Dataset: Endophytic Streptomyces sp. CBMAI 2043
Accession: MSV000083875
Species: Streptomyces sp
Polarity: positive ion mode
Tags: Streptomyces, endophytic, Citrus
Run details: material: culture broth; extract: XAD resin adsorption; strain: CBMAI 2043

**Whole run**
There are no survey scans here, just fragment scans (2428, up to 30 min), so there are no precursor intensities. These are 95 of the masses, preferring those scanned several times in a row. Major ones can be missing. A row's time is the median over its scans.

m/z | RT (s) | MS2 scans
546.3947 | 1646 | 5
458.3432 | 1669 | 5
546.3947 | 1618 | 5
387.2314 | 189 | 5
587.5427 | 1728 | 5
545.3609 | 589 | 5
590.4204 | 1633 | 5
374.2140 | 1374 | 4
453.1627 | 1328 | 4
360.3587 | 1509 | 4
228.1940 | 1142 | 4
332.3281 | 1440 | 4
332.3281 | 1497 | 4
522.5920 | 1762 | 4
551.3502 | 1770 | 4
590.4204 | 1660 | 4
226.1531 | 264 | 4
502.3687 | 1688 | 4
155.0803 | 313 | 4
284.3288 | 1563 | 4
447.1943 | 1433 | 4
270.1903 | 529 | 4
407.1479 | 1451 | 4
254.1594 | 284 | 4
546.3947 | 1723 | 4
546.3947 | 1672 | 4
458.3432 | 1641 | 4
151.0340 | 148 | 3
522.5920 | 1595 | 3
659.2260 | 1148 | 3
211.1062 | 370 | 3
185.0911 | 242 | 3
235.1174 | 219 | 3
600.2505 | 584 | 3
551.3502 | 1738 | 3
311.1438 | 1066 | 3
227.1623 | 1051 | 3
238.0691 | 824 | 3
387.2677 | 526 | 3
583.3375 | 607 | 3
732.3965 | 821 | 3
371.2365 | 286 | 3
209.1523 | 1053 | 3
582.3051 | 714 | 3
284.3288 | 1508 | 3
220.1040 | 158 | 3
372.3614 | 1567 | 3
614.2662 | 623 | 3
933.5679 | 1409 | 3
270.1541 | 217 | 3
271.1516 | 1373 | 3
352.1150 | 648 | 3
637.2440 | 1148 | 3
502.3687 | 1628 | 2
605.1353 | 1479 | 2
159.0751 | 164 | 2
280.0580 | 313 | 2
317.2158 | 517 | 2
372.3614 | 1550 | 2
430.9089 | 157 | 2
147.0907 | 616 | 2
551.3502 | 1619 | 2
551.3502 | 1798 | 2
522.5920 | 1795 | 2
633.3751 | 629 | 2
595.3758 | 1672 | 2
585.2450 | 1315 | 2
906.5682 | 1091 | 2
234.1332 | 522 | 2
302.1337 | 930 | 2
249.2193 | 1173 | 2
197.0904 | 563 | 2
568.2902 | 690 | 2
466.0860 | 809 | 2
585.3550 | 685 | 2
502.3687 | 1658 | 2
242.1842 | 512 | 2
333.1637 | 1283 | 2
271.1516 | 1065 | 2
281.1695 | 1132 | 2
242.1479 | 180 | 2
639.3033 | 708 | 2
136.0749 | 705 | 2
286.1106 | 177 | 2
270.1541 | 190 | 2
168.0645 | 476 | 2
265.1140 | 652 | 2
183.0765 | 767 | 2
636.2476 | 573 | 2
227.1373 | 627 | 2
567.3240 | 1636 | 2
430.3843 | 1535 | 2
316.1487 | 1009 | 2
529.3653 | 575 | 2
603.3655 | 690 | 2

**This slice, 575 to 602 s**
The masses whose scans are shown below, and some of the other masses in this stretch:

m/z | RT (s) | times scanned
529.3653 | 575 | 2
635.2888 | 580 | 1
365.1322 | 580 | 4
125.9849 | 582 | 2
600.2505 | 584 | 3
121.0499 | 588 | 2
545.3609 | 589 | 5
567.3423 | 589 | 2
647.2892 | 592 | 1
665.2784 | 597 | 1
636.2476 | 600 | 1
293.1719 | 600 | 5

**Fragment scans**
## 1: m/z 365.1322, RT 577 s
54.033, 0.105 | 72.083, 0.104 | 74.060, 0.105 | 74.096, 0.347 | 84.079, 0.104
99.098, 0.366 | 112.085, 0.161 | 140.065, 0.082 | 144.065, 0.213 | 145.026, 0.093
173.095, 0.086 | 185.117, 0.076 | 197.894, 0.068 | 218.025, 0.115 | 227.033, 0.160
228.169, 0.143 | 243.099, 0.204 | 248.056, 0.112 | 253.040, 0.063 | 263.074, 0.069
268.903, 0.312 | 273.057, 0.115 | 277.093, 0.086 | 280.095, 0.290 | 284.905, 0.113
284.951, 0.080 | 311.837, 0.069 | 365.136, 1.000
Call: Small ions: 144.065 C6H10NO3+, 74.096 C4H12N+, 74.060 C3H8NO+.

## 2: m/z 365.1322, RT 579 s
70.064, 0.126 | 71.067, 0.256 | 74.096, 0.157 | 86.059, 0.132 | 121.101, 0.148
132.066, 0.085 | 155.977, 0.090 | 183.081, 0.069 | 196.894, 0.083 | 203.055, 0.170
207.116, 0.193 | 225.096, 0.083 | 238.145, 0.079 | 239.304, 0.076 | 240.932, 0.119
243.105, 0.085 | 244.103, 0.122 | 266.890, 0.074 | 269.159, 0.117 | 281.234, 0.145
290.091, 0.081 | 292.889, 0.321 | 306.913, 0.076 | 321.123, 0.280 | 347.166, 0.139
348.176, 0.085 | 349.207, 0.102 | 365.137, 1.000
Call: Small ions: 132.066 C5H10NO3+, 121.101 C9H13+, 74.096 C4H12N+.

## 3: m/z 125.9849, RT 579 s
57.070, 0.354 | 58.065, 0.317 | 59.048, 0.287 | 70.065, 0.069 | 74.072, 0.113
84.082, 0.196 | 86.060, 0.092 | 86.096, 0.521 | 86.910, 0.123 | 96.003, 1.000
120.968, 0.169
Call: Unknown.

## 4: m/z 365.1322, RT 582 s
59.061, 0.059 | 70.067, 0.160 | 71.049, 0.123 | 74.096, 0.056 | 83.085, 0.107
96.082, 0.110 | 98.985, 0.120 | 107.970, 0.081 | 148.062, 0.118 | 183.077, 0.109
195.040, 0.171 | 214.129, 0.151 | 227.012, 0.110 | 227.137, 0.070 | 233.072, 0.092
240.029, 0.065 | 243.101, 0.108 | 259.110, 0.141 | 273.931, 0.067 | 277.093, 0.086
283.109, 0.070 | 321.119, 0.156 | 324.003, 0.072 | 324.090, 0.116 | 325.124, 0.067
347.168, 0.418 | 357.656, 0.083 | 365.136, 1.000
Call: Small ions: 83.085 C6H11+, 74.096 C4H12N+.

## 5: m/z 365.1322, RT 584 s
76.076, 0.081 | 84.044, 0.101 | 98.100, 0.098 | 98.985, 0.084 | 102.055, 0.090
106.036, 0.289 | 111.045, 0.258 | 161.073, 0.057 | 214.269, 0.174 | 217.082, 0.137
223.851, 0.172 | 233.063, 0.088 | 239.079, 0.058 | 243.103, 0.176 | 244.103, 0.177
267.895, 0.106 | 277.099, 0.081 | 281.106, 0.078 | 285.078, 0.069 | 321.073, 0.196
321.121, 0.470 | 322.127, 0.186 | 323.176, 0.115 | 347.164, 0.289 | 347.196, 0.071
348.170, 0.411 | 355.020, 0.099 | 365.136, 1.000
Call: Small ions: 111.045 C6H7O2+, 102.055 C4H8NO2+, 84.044 C4H6NO+, 76.076 C3H10NO+. Often a marker: 84.044 (glutamate or glutamine fragment); isomers are possible.

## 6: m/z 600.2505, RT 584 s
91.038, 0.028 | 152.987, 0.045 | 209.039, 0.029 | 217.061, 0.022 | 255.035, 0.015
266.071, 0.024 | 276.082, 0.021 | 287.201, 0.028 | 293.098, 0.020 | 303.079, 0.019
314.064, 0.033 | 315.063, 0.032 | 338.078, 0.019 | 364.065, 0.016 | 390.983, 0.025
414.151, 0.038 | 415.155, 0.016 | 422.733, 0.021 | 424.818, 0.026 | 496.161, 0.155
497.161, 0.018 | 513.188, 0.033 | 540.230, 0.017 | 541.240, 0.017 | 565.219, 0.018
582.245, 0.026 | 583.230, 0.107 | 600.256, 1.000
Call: Precursor loses NH3 to 583.230, H2O to 582.245, H2O + NH3 to 565.219.

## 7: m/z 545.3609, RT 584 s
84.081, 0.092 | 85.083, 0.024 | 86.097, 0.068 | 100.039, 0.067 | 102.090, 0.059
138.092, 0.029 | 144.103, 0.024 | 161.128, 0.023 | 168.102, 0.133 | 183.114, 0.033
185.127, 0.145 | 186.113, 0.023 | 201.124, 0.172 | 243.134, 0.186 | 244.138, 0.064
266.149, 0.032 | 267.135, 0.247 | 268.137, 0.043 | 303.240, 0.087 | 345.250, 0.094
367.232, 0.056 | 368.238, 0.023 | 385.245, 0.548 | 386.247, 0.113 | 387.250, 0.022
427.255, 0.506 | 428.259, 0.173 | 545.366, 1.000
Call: Tentatively CC(=O)N(O)CCCCCNC(=O)CCC(=O)NCCCCCNC(=O)CCC(=O)N(O)CCCCCN or a related isomer (C25H48N6O7, [M+H]+).
Structure candidates for C25H48N6O7 [M+H]+, most likely first: 0.28 CC(=O)N(O)CCCCCNC(=O)CCC(=O)NCCCCCNC(=O)CCC(=O)N(O)CCCCCN; 0.12 CC(=O)N(O)CCCCCNC(=O)CCC(=O)N(O)CCCCCNC(=O)CCC(=O)NCCCCCN; 0.60 not listed
Peak formulas, by exact mass: 84.081 C5H10N+; 86.097 C5H12N+; 100.039 C4H6NO2+; 138.092 C8H12NO+; 161.128 C7H17N2O2+; 168.102 C9H14NO2+; 186.113 C9H16NO3+; 201.124 C9H17N2O3+; 243.134 C11H19N2O4+; 266.149 C13H20N3O3+; 303.240 C14H31N4O3+; 345.250 C16H33N4O4+; 385.245 C18H33N4O5+; 427.255 C20H35N4O6+; 545.366 C25H49N6O7+ precursor

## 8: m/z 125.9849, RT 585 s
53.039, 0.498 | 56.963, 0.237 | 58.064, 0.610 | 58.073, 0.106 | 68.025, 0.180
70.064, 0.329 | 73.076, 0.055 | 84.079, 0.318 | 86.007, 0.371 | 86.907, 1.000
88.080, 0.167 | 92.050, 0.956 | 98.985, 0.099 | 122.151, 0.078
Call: Not annotated.

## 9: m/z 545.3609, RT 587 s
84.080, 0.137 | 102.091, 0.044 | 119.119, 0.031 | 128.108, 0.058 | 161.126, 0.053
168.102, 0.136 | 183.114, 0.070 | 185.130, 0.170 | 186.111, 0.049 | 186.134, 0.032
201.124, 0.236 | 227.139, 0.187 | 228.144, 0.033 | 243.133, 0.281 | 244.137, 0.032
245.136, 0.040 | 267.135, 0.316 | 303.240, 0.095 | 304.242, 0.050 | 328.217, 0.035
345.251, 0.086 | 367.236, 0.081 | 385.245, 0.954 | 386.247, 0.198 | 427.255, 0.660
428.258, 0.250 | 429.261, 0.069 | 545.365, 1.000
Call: Tentatively CC(=O)N(O)CCCCCNC(=O)CCC(=O)NCCCCCNC(=O)CCC(=O)N(O)CCCCCN or a related isomer (C25H48N6O7, [M+H]+).
Structure candidates for C25H48N6O7 [M+H]+, most likely first: 0.28 CC(=O)N(O)CCCCCNC(=O)CCC(=O)NCCCCCNC(=O)CCC(=O)N(O)CCCCCN; 0.12 CC(=O)N(O)CCCCCNC(=O)CCC(=O)N(O)CCCCCNC(=O)CCC(=O)NCCCCCN; 0.60 not listed
Peak formulas, by exact mass: 84.080 C5H10N+; 102.091 C5H12NO+; 168.102 C9H14NO2+; 183.114 C9H15N2O2+; 201.124 C9H17N2O3+; 227.139 C11H19N2O3+; 243.133 C11H19N2O4+; 303.240 C14H31N4O3+; 385.245 C18H33N4O5+; 427.255 C20H35N4O6+; 545.365 C25H49N6O7+ precursor

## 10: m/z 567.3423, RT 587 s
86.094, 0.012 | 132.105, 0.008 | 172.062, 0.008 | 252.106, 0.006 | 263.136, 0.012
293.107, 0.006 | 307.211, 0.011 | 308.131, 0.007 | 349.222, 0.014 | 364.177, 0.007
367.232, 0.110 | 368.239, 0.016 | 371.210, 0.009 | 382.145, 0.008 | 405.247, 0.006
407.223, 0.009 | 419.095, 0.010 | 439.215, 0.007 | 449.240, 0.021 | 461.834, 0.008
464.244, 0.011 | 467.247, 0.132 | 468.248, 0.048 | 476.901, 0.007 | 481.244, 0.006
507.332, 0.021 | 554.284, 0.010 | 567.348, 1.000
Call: Elutes with scan 7, and the two masses fit one molecule, C25H48N6O7, as [M+H]+ there and [M+Na]+ here. That would make the ion C25H48N6NaO7+.
Structure candidates for C25H48N6O7 [M+Na]+, most likely first: 0.16 CC(=O)NCCCCCNC(=O)CCC(=O)N(O)CCCCCNC(=O)CCC(=O)N(O)CCCCCN; 0.09 CC(=O)N(O)CCCCCNC(=O)CCC(=O)NCCCCCNC(=O)CCC(=O)N(O)CCCCCN; 0.08 CC(=O)N(O)CCCCCNC(=O)CCC(=O)N(O)CCCCCNC(=O)CCC(=O)NCCCCCN; 0.67 not listed
Peak formulas, by exact mass: 172.062 C8H6N5+; 252.106 C8H15N5NaO3+; 368.239 C15H34N3O7+; 439.215 C18H32N4NaO7+; 467.247 C20H36N4NaO7+; 507.332 C25H43N6O5+; 567.348 C25H48N6NaO7+ precursor

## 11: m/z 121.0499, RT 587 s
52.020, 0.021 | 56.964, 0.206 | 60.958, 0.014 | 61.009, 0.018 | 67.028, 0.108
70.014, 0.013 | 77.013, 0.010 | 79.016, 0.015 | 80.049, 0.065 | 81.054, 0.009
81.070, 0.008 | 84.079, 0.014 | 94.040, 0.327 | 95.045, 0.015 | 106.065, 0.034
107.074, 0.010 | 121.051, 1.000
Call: Tentatively Purine, c1ncc2nc[nH]c2n1 (C5H4N4, [M+H]+). A better scan would help confirm this.
Structure candidates for C5H4N4 [M+H]+, most likely first: 0.67 Purine, c1ncc2nc[nH]c2n1; 0.05 2-(1H-azirin-2-yl)-1,3,5-triazine, C1=C(c2ncncn2)N1; 0.05 1H-pyrrolo[2,3-d]imidazol-5-imine, N=C1C=c2[nH]cnc2=N1; 0.03 2,4,7,8-tetrazabicyclo[4.2.1]nona-1(8),2,4,6(9)-tetraene, C1=NC=Nc2cc1[nH]n2; 0.20 not listed
Peak formulas, by exact mass: 67.028 C3H3N2+ (C2H2N2 lost); 94.040 C4H4N3+ (HCN lost); 121.051 C5H5N4+ precursor

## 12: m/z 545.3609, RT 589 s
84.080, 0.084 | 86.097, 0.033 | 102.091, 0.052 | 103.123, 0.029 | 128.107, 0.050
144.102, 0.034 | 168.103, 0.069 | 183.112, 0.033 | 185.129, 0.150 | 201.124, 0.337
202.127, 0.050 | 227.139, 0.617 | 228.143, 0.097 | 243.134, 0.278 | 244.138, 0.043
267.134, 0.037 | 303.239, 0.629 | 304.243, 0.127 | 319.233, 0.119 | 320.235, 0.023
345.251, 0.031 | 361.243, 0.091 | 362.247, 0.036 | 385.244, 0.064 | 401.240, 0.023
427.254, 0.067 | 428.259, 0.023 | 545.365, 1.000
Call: C25H49N6O7+; most likely C25H48N6O7 as [M+H]+. No structure assigned. Class: Fatty Acyls.
Structure candidates for C25H48N6O7 [M+H]+, most likely first: 0.15 CC(=O)N(O)CCCCCNC(=O)CCC(=O)N(O)CCCCCNC(=O)CCC(=O)NCCCCCN; 0.08 CC(=O)NCCCCCNC(=O)CCC(=O)N(O)CCCCCNC(=O)CCC(=O)N(O)CCCCCN; 0.05 CC(=O)N(O)CCCCCNC(=O)CCC(=O)NCCCCCNC(=O)CCC(=O)N(O)CCCCCN; 0.72 not listed
Peak formulas, by exact mass: 84.080 C5H10N+; 86.097 C5H12N+; 102.091 C5H12NO+; 103.123 C5H15N2+; 128.107 C7H14NO+; 144.102 C7H14NO2+; 168.103 C9H14NO2+; 183.112 C9H15N2O2+; 185.129 C9H17N2O2+; 201.124 C9H17N2O3+; 227.139 C11H19N2O3+; 243.134 C11H19N2O4+; 303.239 C14H31N4O3+; 319.233 C14H31N4O4+; 345.251 C16H33N4O4+; 361.243 C16H33N4O5+; 385.244 C18H33N4O5+; 427.254 C20H35N4O6+; 545.365 C25H49N6O7+ precursor

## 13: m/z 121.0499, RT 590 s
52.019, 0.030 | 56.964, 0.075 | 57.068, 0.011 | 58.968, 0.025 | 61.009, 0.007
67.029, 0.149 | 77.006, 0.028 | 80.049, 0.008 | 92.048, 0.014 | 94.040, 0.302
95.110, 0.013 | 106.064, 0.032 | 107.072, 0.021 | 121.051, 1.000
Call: Tentatively Purine, c1ncc2nc[nH]c2n1 (C5H4N4, [M+H]+).
Structure candidates for C5H4N4 [M+H]+, most likely first: 0.69 Purine, c1ncc2nc[nH]c2n1; 0.03 2,4,7,8-tetrazabicyclo[4.2.1]nona-1(8),2,4,6(9)-tetraene, C1=NC=Nc2cc1[nH]n2; 0.28 not listed
Peak formulas, by exact mass: 52.019 C3H2N+ (C2H3N3 lost); 67.029 C3H3N2+ (C2H2N2 lost); 94.040 C4H4N3+ (HCN lost); 121.051 C5H5N4+ precursor

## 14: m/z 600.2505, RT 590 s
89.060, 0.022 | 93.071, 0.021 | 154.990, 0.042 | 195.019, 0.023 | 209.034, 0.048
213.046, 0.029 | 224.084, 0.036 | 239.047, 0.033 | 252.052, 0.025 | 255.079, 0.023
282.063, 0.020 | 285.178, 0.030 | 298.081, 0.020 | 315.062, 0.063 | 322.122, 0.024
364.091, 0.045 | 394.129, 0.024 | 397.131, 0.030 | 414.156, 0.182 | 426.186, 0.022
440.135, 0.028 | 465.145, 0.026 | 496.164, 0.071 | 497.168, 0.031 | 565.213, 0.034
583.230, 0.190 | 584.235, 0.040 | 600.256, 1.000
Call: Precursor loses NH3 to 583.230. Small ions: 89.060 C4H9O2+.

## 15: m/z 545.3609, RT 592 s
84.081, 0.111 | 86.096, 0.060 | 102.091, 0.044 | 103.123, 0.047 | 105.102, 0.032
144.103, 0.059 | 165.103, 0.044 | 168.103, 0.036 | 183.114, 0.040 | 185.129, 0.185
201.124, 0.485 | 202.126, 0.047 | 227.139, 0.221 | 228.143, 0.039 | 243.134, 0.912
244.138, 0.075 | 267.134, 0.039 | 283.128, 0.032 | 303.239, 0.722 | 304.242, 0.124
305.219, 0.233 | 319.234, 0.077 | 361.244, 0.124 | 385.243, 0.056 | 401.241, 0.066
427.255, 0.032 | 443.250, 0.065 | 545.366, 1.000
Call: C25H49N6O7+; most likely C25H48N6O7 as [M+H]+. No structure assigned.
Structure candidates for C25H48N6O7 [M+H]+, most likely first: 0.15 CC(=O)N(O)CCCCCNC(=O)CCC(=O)N(O)CCCCCNC(=O)CCC(=O)NCCCCCN; 0.08 CC(=O)NCCCCCNC(=O)CCC(=O)N(O)CCCCCNC(=O)CCC(=O)N(O)CCCCCN; 0.05 CC(=O)N(O)CCCCCNC(=O)CCC(=O)NCCCCCNC(=O)CCC(=O)N(O)CCCCCN; 0.72 not listed
Peak formulas, by exact mass: 84.081 C5H10N+; 86.096 C5H12N+; 102.091 C5H12NO+; 103.123 C5H15N2+; 144.103 C7H14NO2+; 165.103 C9H13N2O+; 183.114 C9H15N2O2+; 185.129 C9H17N2O2+; 201.124 C9H17N2O3+; 227.139 C11H19N2O3+; 303.239 C14H31N4O3+; 305.219 C13H29N4O4+; 319.234 C14H31N4O4+; 361.244 C16H33N4O5+; 385.243 C18H33N4O5+; 443.250 C20H35N4O7+; 545.366 C25H49N6O7+ precursor

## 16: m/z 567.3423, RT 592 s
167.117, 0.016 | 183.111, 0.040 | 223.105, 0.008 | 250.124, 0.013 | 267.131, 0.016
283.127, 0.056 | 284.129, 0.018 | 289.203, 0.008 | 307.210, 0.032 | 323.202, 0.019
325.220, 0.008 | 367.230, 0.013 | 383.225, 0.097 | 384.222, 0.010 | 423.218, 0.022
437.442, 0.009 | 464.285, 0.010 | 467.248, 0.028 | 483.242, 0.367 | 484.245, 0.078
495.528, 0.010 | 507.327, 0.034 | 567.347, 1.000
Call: Appears at about the same time as scan 7, and the two masses fit one molecule, C25H48N6O7, as [M+H]+ there and [M+Na]+ here. The ion is then C25H48N6NaO7+.

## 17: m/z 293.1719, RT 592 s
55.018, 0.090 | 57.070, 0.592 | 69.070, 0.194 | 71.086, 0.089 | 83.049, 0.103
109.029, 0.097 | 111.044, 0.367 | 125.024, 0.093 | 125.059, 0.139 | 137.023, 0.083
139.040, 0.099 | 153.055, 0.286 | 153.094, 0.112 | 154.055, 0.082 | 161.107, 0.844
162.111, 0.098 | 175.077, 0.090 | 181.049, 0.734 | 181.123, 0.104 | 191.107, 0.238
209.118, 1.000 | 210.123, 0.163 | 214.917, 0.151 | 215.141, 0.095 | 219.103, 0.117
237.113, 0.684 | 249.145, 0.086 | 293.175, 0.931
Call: Ion formula probably C17H25O4+.
Peak formulas, by exact mass: 55.018 C3H3O+; 57.070 C4H9+; 69.070 C5H9+; 71.086 C5H11+; 83.049 C5H7O+; 109.029 C6H5O2+; 111.044 C6H7O2+; 125.024 C6H5O3+; 125.059 C7H9O2+; 137.023 C7H5O3+; 139.040 C7H7O3+; 153.055 C8H9O3+; 181.049 C9H9O4+; 181.123 C11H17O2+; 191.107 C12H15O2+; 209.118 C12H17O3+ (C5H8O lost); 219.103 C13H15O3+ (C4H10O lost); 237.113 C13H17O4+ (C4H8 lost); 293.175 C17H25O4+ precursor

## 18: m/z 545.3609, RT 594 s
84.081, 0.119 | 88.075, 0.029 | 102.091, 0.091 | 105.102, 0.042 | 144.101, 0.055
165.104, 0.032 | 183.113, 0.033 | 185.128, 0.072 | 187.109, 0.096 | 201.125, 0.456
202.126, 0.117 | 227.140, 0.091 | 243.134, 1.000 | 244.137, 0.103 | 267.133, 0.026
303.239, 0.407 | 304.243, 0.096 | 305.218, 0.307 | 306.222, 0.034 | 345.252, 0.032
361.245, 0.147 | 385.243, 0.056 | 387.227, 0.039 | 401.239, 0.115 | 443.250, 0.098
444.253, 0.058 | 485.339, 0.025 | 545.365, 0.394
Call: C25H49N6O7+; most likely C25H48N6O7 as [M+H]+. No structure assigned.
Structure candidates for C25H48N6O7 [M+H]+, most likely first: 0.15 CC(=O)N(O)CCCCCNC(=O)CCC(=O)N(O)CCCCCNC(=O)CCC(=O)NCCCCCN; 0.08 CC(=O)NCCCCCNC(=O)CCC(=O)N(O)CCCCCNC(=O)CCC(=O)N(O)CCCCCN; 0.05 CC(=O)N(O)CCCCCNC(=O)CCC(=O)NCCCCCNC(=O)CCC(=O)N(O)CCCCCN; 0.72 not listed
Peak formulas, by exact mass: 84.081 C5H10N+; 102.091 C5H12NO+; 105.102 C4H13N2O+; 144.101 C7H14NO2+; 185.128 C9H17N2O2+; 227.140 C11H19N2O3+; 303.239 C14H31N4O3+; 305.218 C13H29N4O4+; 361.245 C16H33N4O5+; 385.243 C18H33N4O5+; 401.239 C18H33N4O6+; 443.250 C20H35N4O7+; 545.365 C25H49N6O7+ precursor

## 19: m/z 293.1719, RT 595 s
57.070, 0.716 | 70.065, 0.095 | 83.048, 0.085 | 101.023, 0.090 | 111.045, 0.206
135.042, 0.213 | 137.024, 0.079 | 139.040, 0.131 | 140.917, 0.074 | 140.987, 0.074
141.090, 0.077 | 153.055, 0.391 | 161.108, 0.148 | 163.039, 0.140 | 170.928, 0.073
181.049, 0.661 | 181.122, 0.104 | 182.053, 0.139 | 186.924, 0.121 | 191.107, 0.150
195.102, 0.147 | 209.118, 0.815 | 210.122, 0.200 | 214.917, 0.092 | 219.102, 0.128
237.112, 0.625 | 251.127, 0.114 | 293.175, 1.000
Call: Precursor loses C3H6 to 251.127, C4H8 to 237.112. Small ions: 111.045 C6H7O2+, 101.023 C4H5O3+, 70.065 C4H8N+, 57.070 C4H9+. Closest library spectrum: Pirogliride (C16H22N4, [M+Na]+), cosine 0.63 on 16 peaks; too weak to name it.

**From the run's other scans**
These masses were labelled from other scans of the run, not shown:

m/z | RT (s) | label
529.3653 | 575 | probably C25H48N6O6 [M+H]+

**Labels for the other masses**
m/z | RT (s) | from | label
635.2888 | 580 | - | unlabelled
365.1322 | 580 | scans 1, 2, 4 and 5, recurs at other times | unlabelled (perhaps background, or a peak's tail)
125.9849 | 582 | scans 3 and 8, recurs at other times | unlabelled (perhaps background, or a peak's tail)
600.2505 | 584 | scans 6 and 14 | unlabelled
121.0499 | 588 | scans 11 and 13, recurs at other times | tentatively Purine, C5H4N4 [M+H]+ (perhaps background, or a peak's tail)
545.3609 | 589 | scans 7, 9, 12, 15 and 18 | tentatively CC(=O)N(O)CCCCCNC(=O)CCC(=O)NCCCCCNC(=O)CCC(=O)N(O)CCCCCN or an isomer, C25H48N6O7 [M+H]+
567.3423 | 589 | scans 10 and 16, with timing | probably [M+Na]+ of the molecule that gives 545.3609 (C25H48N6O7)
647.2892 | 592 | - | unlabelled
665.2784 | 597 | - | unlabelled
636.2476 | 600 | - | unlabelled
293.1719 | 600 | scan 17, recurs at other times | tentatively C17H25O4+ (perhaps background, or a peak's tail)

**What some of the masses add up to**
- At 589 s, 2 masses probably come from one molecule, tentatively CC(=O)N(O)CCCCCNC(=O)CCC(=O)NCCCCCNC(=O)CCC(=O)N(O)CCCCCN or an isomer (C25H48N6O7): 545.3609 [M+H]+ and 567.3423 [M+Na]+.